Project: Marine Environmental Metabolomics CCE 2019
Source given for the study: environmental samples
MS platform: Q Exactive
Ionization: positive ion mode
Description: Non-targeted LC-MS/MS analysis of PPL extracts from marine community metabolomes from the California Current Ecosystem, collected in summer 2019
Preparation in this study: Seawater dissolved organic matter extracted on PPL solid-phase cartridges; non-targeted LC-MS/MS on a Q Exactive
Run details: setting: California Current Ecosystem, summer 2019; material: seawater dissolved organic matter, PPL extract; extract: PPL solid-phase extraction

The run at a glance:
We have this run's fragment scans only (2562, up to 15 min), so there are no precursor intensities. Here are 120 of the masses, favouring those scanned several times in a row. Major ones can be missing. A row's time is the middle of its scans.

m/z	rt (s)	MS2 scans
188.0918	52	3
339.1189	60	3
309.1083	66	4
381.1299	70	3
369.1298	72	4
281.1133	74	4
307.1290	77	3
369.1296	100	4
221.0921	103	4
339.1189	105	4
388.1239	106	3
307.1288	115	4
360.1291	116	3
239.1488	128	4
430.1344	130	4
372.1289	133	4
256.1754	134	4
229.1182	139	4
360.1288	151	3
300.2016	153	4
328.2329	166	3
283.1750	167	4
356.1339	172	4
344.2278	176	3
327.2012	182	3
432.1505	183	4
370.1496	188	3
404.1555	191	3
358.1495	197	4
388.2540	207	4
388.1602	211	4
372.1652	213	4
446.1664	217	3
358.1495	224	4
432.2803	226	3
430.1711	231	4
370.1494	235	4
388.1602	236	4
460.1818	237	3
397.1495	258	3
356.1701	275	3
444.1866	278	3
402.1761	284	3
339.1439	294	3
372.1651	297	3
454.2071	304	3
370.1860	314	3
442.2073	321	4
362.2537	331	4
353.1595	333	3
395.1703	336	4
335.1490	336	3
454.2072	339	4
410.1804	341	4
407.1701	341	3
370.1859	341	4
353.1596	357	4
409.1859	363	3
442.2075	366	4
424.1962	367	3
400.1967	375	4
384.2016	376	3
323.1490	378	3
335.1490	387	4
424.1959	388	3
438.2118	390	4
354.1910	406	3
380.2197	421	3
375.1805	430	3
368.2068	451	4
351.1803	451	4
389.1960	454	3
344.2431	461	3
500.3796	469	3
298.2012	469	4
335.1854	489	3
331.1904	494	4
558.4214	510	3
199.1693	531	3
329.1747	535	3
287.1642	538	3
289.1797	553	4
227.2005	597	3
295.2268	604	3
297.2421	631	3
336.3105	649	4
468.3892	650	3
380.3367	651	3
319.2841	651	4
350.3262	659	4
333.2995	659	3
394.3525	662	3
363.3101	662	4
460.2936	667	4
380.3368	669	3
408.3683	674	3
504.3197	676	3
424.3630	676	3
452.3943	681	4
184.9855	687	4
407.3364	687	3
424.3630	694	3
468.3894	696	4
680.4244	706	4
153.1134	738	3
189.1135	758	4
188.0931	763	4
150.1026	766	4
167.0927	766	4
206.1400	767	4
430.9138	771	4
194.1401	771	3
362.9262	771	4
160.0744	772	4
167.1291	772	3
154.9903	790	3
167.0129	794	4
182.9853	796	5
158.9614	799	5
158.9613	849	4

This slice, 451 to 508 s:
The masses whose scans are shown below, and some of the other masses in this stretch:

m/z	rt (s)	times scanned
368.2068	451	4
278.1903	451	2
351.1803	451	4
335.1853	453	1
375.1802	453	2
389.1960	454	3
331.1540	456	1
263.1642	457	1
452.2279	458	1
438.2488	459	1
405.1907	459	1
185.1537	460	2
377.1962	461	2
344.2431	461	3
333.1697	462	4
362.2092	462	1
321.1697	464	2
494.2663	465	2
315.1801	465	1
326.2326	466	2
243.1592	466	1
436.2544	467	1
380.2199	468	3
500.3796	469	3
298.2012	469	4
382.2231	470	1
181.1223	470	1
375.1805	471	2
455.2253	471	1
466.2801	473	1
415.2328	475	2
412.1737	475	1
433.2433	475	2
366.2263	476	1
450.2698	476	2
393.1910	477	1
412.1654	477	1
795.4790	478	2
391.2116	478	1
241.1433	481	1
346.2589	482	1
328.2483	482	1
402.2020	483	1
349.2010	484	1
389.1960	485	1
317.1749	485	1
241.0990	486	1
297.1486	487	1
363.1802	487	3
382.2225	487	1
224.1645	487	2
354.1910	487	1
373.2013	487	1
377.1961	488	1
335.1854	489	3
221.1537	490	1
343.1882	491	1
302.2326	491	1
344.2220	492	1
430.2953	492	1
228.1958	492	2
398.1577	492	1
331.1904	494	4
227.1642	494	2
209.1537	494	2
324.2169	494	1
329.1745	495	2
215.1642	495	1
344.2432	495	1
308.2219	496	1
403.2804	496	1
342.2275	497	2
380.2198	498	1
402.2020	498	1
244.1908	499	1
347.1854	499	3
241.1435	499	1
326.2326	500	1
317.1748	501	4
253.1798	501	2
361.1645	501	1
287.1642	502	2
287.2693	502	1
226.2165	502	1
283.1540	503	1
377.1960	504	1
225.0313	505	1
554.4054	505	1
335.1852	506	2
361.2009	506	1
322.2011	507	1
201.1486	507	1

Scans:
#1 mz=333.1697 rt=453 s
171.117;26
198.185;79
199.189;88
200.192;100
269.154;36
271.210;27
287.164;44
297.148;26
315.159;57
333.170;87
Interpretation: Mass differences fit H2O to 315.159, CH2O2 to 287.164, CH2O2 + H2O to 269.154, C6H10O5 to 171.117. Composition C19H25O5+; not identified further.

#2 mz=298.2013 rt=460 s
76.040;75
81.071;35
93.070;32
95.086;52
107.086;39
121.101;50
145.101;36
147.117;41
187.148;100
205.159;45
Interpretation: Tentatively the lipid FA 14:2;O amide of glycine (C16H27NO4, [M+H]+).

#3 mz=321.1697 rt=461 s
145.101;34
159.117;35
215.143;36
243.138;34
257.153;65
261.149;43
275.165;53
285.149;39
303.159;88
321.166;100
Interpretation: Mass differences fit H2O to 303.159, CH2O2 to 275.165, C2H4O2 to 261.149, CH2O2 + H2O to 257.153. By mass alone: 159.117 C12H15+. Formula: undetermined. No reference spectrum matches.

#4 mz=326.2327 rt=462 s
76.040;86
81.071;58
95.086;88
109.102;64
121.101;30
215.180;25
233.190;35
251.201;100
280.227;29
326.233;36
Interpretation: Mass differences fit CH2O2 to 280.227, C2H5NO2 to 251.201. Tentatively the lipid FA 16:2;O amide of glycine (C18H31NO4, [M+H]+).

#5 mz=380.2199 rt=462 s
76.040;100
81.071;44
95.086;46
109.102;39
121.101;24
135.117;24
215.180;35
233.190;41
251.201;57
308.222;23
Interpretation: By mass alone: 135.117 C10H15+, 121.101 C9H13+, 109.102 C8H13+, 95.086 C7H11+, 81.071 C6H9+. Formula: undetermined. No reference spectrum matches.

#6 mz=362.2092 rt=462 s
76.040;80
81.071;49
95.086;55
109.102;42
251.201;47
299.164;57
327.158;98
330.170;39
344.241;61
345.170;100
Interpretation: By mass alone: 109.102 C8H13+, 95.086 C7H11+. Formula: undetermined. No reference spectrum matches.

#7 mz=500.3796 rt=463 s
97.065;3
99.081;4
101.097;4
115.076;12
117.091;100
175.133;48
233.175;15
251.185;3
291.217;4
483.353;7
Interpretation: Likely PPG (8), CC(O)COC(C)COC(C)COC(C)COC(C)COC(C)COC(C)COC(C)CO (C24H50O9, [M+NH4]+).
Possible structures for C24H50O9 [M+NH4]+ (probability): 76% PPG (8), CC(O)COC(C)COC(C)COC(C)COC(C)COC(C)COC(C)COC(C)CO | 5% OCCCOCCCOCCCOCCCOCCCOCCCOCCCOCCCO | 4% CC(O)COC(C)COC(C)COC(C)COCC(C)OCC(C)OCC(C)OCC(C)O | 15% something else

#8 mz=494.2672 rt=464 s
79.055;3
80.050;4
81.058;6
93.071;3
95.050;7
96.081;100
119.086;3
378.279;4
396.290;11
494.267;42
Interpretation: Mass differences fit H3PO4 to 396.290. By mass alone: 96.081 C6H10N+, 95.050 C6H7O+. Candidate ion formulas, none certain: C26H41NO6P+ 0.68. Top candidate: [M+H]+ of C26H40NO6P. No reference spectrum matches.

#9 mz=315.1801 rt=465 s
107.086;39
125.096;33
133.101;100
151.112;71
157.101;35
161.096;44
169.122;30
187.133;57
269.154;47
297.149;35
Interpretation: Mass differences fit C6H10O4 to 169.122. Tentative composition C16H27O6+.

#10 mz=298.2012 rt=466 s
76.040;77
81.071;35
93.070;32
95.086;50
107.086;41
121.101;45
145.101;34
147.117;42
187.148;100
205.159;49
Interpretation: Tentatively the lipid FA 14:2;O amide of glycine (C16H27NO4, [M+H]+).

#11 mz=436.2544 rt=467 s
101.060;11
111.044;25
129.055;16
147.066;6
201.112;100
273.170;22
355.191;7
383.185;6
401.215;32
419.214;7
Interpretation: [M+NH4]+ of C20H34O9; probably (AA-BD)2 linear, O=C(O)CCCCC(=O)OCCCCOC(=O)CCCCC(=O)OCCCCO or a near isomer.
Possible structures for C20H34O9 [M+NH4]+ (probability): 11% (AA-BD)2 linear, O=C(O)CCCCC(=O)OCCCCOC(=O)CCCCC(=O)OCCCCO | 3% O=C(O)CCCCC(=O)OCCCCOCCCCOC(=O)CCCCC(=O)O (in silico) | 86% something else

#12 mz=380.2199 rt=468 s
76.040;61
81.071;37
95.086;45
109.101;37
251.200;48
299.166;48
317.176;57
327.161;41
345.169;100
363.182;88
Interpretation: By mass alone: 109.101 C8H13+, 95.086 C7H11+. Formula: undetermined. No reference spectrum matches.

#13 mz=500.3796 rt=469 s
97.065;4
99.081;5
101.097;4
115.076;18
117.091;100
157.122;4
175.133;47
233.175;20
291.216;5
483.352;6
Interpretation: Likely PPG (8), CC(O)COC(C)COC(C)COC(C)COC(C)COC(C)COC(C)COC(C)CO (C24H50O9, [M+NH4]+). Likely class: Organooxygen compounds.
Possible structures for C24H50O9 [M+NH4]+ (probability): 77% PPG (8), CC(O)COC(C)COC(C)COC(C)COC(C)COC(C)COC(C)COC(C)CO | 5% OCCCOCCCOCCCOCCCOCCCOCCCOCCCOCCCO | 4% CC(O)COC(C)COC(C)COC(C)COCC(C)OCC(C)OCC(C)OCC(C)O | 14% something else

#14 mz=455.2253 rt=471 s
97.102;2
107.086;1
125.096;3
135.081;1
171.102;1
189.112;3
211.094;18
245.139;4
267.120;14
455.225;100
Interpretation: Tentative composition C21H36NaO9+.

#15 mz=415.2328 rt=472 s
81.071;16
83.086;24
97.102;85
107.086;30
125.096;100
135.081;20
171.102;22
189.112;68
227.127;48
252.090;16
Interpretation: C21H35O8+; most likely C21H34O8 as [M+H]+. No structure assigned.

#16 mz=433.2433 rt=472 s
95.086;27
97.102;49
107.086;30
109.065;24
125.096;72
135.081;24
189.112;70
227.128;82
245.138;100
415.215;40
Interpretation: Tentative composition C21H37O9+.

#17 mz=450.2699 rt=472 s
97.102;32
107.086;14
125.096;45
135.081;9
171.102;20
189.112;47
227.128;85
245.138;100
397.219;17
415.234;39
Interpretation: Mass differences fit H2O + NH3 to 415.234. Tentative composition C21H40NO9+.

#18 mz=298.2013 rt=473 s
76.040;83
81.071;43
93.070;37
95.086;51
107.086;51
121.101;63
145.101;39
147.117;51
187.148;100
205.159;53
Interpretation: Tentatively the lipid FA 14:2;O amide of glycine (C16H27NO4, [M+H]+).

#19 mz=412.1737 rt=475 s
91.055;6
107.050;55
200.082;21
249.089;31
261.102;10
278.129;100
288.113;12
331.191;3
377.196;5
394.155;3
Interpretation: By mass alone: 107.050 C7H7O+, 91.055 C7H7+. Formula: undetermined. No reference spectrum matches.

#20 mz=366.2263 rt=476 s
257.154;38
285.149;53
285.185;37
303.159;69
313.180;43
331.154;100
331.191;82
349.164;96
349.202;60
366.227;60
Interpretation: Mass differences fit H2O + NH3 to 331.191. C20H32NO5+; most likely C20H28O5 as [M+NH4]+. No structure assigned.

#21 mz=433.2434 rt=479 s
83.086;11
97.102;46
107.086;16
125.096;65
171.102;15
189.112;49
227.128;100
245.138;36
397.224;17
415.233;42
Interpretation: Reads as magnesium adduct ion (MgC18H39N3O5S+).

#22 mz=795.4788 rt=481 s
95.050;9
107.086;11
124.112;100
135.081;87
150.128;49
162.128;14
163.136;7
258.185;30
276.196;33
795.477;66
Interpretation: By mass alone: 162.128 C11H16N+, 150.128 C10H16N+, 135.081 C9H11O+, 124.112 C8H14N+, 107.086 C8H11+. Formula: undetermined. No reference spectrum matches.

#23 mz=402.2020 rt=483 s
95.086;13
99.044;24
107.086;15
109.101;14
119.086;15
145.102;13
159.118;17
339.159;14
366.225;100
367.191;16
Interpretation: Mass differences fit HCl to 366.225. By mass alone: 159.118 C12H15+, 119.086 C9H11+, 109.101 C8H13+, 107.086 C8H11+, 99.044 C5H7O2+. Formula: undetermined. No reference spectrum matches.

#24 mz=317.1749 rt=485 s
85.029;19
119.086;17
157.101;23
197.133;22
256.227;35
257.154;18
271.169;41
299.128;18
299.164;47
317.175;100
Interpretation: Mass differences fit H2O to 299.164, CH2O2 to 271.169, C2H4O2 to 257.154. C19H25O4+; most likely C19H24O4 as [M+H]+. No structure assigned.

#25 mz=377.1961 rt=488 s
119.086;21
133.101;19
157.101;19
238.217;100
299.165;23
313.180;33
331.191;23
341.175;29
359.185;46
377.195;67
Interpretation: Mass differences fit H2O to 359.185, 2 H2O to 341.175, CH2O2 to 331.191, CH2O2 + H2O to 313.180. C21H29O6+; most likely C21H28O6 as [M+H]+. No structure assigned.

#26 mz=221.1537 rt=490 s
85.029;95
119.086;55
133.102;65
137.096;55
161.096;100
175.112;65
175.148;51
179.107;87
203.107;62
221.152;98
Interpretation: Mass differences fit C3H6 to 179.107, CH2O2 to 175.148, C2H6O to 175.112. By mass alone: 161.096 C11H13O+, 137.096 C9H13O+, 133.102 C10H13+, 119.086 C9H11+, 85.029 C4H5O2+. Candidate ion formulas, none certain: C14H21O2+ 0.91. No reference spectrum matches.

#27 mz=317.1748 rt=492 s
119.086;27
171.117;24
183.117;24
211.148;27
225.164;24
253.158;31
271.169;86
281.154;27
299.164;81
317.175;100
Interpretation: Mass differences fit H2O to 299.164, 2 H2O to 281.154, CH2O2 to 271.169, CH2O2 + H2O to 253.158. C19H25O4+; most likely C19H24O4 as [M+H]+. No structure assigned.

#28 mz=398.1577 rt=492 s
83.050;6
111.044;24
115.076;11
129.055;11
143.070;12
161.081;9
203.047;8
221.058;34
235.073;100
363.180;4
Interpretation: By mass alone: 161.081 C7H13O4+, 143.070 C7H11O3+, 129.055 C6H9O3+, 115.076 C6H11O2+, 111.044 C6H7O2+. Candidate ion formulas, none certain: C15H29NO9P+ 0.57. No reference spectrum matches.

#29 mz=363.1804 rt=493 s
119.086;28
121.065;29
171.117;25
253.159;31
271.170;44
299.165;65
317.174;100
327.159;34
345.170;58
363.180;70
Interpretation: Mass differences fit H2O to 345.170, 2 H2O to 327.159, CH2O2 + H2O to 299.165. C20H27O6+; most likely C20H26O6 as [M+H]+. No structure assigned.

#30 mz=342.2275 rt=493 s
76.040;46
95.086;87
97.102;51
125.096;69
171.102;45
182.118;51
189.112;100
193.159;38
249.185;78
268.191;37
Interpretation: Tentatively the lipid FA 16:2;O2 amide of glycine (C18H31NO5, [M+H]+).

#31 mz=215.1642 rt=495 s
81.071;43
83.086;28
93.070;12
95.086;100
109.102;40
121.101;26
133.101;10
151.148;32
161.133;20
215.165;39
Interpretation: Mass differences fit 3 H2O to 161.133, CH2O2 + H2O to 151.148. C12H23O3+; most likely C12H22O3 as [M+H]+. No structure assigned.

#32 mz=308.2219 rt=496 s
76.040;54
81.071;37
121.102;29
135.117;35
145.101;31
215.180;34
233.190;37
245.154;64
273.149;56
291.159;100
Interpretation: Mass differences fit C2H5NO2 to 233.190. Tentative composition C18H30NO3+.

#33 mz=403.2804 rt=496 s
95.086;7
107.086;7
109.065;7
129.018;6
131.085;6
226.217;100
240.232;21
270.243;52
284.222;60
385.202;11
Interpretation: By mass alone: 129.018 C5H5O4+, 109.065 C7H9O+, 95.086 C7H11+. Candidate ion formulas, none certain: C20H39N2O6+ 0.53. Top candidate: [M+H]+ of C20H38N2O6. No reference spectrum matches.

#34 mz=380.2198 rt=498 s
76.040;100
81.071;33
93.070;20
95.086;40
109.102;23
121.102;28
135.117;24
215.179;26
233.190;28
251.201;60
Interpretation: By mass alone: 135.117 C10H15+, 121.102 C9H13+, 109.102 C8H13+, 95.086 C7H11+, 81.071 C6H9+. Formula: undetermined. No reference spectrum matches.

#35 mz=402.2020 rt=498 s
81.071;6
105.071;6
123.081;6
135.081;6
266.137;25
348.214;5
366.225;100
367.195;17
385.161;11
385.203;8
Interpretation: Mass differences fit HCl to 366.225. By mass alone: 135.081 C9H11O+, 123.081 C8H11O+. Formula: undetermined. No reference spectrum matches.

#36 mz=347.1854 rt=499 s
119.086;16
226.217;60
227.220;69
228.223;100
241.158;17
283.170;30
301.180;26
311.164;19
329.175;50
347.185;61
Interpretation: Mass differences fit H2O to 329.175, 2 H2O to 311.164, CH2O2 to 301.180, CH2O2 + H2O to 283.170. Composition C20H27O5+; not identified further.

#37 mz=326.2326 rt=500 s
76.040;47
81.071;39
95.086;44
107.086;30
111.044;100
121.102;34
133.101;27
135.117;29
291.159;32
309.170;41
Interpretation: Tentatively the lipid FA 16:2;O amide of glycine (C18H31NO4, [M+H]+).

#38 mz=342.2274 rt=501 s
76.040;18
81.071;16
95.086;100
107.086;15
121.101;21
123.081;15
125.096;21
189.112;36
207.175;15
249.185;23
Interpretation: Tentatively the lipid FA 16:2;O2 amide of glycine (C18H31NO5, [M+H]+).

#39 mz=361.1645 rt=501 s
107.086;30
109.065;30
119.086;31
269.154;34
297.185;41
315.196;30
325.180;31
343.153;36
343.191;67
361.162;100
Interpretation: By mass alone: 119.086 C9H11+, 109.065 C7H9O+, 107.086 C8H11+. Formula: undetermined. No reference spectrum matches.

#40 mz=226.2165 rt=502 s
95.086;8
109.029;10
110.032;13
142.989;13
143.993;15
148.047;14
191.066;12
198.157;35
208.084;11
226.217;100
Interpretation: Tentative composition C14H28NO+. The call may need more than this one scan.

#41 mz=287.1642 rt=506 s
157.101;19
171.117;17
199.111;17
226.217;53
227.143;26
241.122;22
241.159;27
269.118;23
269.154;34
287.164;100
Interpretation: Mass differences fit H2O to 269.154, CH2O2 to 241.159, C2H6O to 241.122, C2H4O2 to 227.143. Composition C18H23O3+; not identified further.

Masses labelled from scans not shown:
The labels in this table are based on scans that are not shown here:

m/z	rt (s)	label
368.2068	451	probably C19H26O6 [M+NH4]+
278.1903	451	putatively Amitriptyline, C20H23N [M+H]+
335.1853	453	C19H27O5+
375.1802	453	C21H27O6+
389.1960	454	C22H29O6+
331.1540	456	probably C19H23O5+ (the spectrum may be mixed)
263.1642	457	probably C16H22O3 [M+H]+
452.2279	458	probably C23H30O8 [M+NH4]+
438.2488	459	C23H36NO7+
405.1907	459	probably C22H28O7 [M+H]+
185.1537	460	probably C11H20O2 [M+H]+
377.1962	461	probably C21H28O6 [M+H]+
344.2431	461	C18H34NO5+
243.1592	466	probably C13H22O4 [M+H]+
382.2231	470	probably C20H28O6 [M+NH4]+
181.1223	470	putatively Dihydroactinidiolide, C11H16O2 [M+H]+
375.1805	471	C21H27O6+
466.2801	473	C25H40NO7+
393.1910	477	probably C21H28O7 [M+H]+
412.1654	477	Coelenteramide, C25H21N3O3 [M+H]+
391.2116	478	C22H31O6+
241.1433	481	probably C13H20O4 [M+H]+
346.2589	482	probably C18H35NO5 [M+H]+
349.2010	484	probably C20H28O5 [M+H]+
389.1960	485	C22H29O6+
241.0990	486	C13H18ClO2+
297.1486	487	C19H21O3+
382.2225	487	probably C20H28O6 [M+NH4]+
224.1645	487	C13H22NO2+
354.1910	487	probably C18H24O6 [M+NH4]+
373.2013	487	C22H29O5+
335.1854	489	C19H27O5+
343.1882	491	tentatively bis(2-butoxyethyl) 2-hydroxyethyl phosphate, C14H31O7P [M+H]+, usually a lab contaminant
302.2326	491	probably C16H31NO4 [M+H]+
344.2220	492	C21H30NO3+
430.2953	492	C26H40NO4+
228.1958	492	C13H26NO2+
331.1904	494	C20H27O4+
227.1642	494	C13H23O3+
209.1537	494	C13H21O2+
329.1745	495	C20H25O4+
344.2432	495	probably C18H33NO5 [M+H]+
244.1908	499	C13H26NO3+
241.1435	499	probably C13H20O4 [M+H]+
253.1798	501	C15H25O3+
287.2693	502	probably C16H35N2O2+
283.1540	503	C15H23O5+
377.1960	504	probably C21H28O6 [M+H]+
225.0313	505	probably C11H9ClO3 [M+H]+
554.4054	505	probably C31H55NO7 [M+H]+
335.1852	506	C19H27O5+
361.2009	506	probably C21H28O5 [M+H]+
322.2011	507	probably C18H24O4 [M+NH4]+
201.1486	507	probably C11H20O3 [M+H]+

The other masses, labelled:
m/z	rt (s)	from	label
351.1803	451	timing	probably [M+H]+ of the molecule that gives 368.2068 (C19H26O6)
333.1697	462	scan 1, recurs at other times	C19H25O5+ (perhaps background, or a peak's tail)
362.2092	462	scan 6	not assigned
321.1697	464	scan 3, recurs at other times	not assigned (perhaps background, or a peak's tail)
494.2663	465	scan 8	not assigned
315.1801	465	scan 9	tentatively C16H27O6+
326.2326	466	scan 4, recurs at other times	tentatively FA 16:2;O amide of glycine, C18H31NO4 [M+H]+ (perhaps background, or a peak's tail)
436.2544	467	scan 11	likely (AA-BD)2 linear or an isomer, C20H34O9 [M+NH4]+, usually a lab contaminant
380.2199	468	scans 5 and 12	not assigned
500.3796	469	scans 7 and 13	likely PPG (8), C24H50O9 [M+NH4]+, usually a lab contaminant
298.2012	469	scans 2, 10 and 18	tentatively FA 14:2;O amide of glycine, C16H27NO4 [M+H]+
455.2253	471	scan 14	tentatively C21H36NaO9+
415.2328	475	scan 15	probably C21H34O8 [M+H]+
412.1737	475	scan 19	not assigned
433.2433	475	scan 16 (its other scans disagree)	tentatively C21H37O9+
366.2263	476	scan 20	probably C20H28O5 [M+NH4]+
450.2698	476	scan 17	tentatively C21H40NO9+
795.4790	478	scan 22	not assigned
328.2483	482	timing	probably [M+H-H2O]+ of the molecule that gives 346.2589 (C18H35NO5)
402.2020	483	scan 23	not assigned
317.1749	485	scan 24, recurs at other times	probably C19H24O4 [M+H]+ (perhaps background, or a peak's tail)
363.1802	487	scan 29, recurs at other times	probably C20H26O6 [M+H]+ (perhaps background, or a peak's tail)
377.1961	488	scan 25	probably C21H28O6 [M+H]+
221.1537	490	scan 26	not assigned
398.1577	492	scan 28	not assigned
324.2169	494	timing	probably [M+H-H2O]+ of the molecule that gives 342.2275 (tentatively FA 16:2;O2 amide of glycine)
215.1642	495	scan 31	probably C12H22O3 [M+H]+
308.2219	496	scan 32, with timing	probably [M+H-2H2O]+ of the molecule that gives 344.2432 (C18H33NO5)
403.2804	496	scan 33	not assigned
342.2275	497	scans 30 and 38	tentatively FA 16:2;O2 amide of glycine, C18H31NO5 [M+H]+
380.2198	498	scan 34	not assigned
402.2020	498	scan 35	not assigned
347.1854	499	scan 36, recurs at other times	C20H27O5+ (perhaps background, or a peak's tail)
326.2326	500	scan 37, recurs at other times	tentatively FA 16:2;O amide of glycine, C18H31NO4 [M+H]+ (perhaps background, or a peak's tail)
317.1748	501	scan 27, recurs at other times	probably C19H24O4 [M+H]+ (perhaps background, or a peak's tail)
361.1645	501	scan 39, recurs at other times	not assigned (perhaps background, or a peak's tail)
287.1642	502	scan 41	C18H23O3+
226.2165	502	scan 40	tentatively C14H28NO+

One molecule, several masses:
- At 451 s, 2 masses probably come from one molecule, C19H26O6: 368.2068 [M+NH4]+ and 351.1803 [M+H]+.
- At 482 s, 2 masses probably come from one molecule, C18H35NO5: 346.2589 [M+H]+ and 328.2483 [M+H-H2O]+.
- At 495 s, 2 masses probably come from one molecule, C18H33NO5: 344.2432 [M+H]+ and 308.2219 [M+H-2H2O]+.
- At 497 s, 2 masses probably come from one molecule, tentatively FA 16:2;O2 amide of glycine (C18H31NO5): 342.2275 [M+H]+ and 324.2169 [M+H-H2O]+.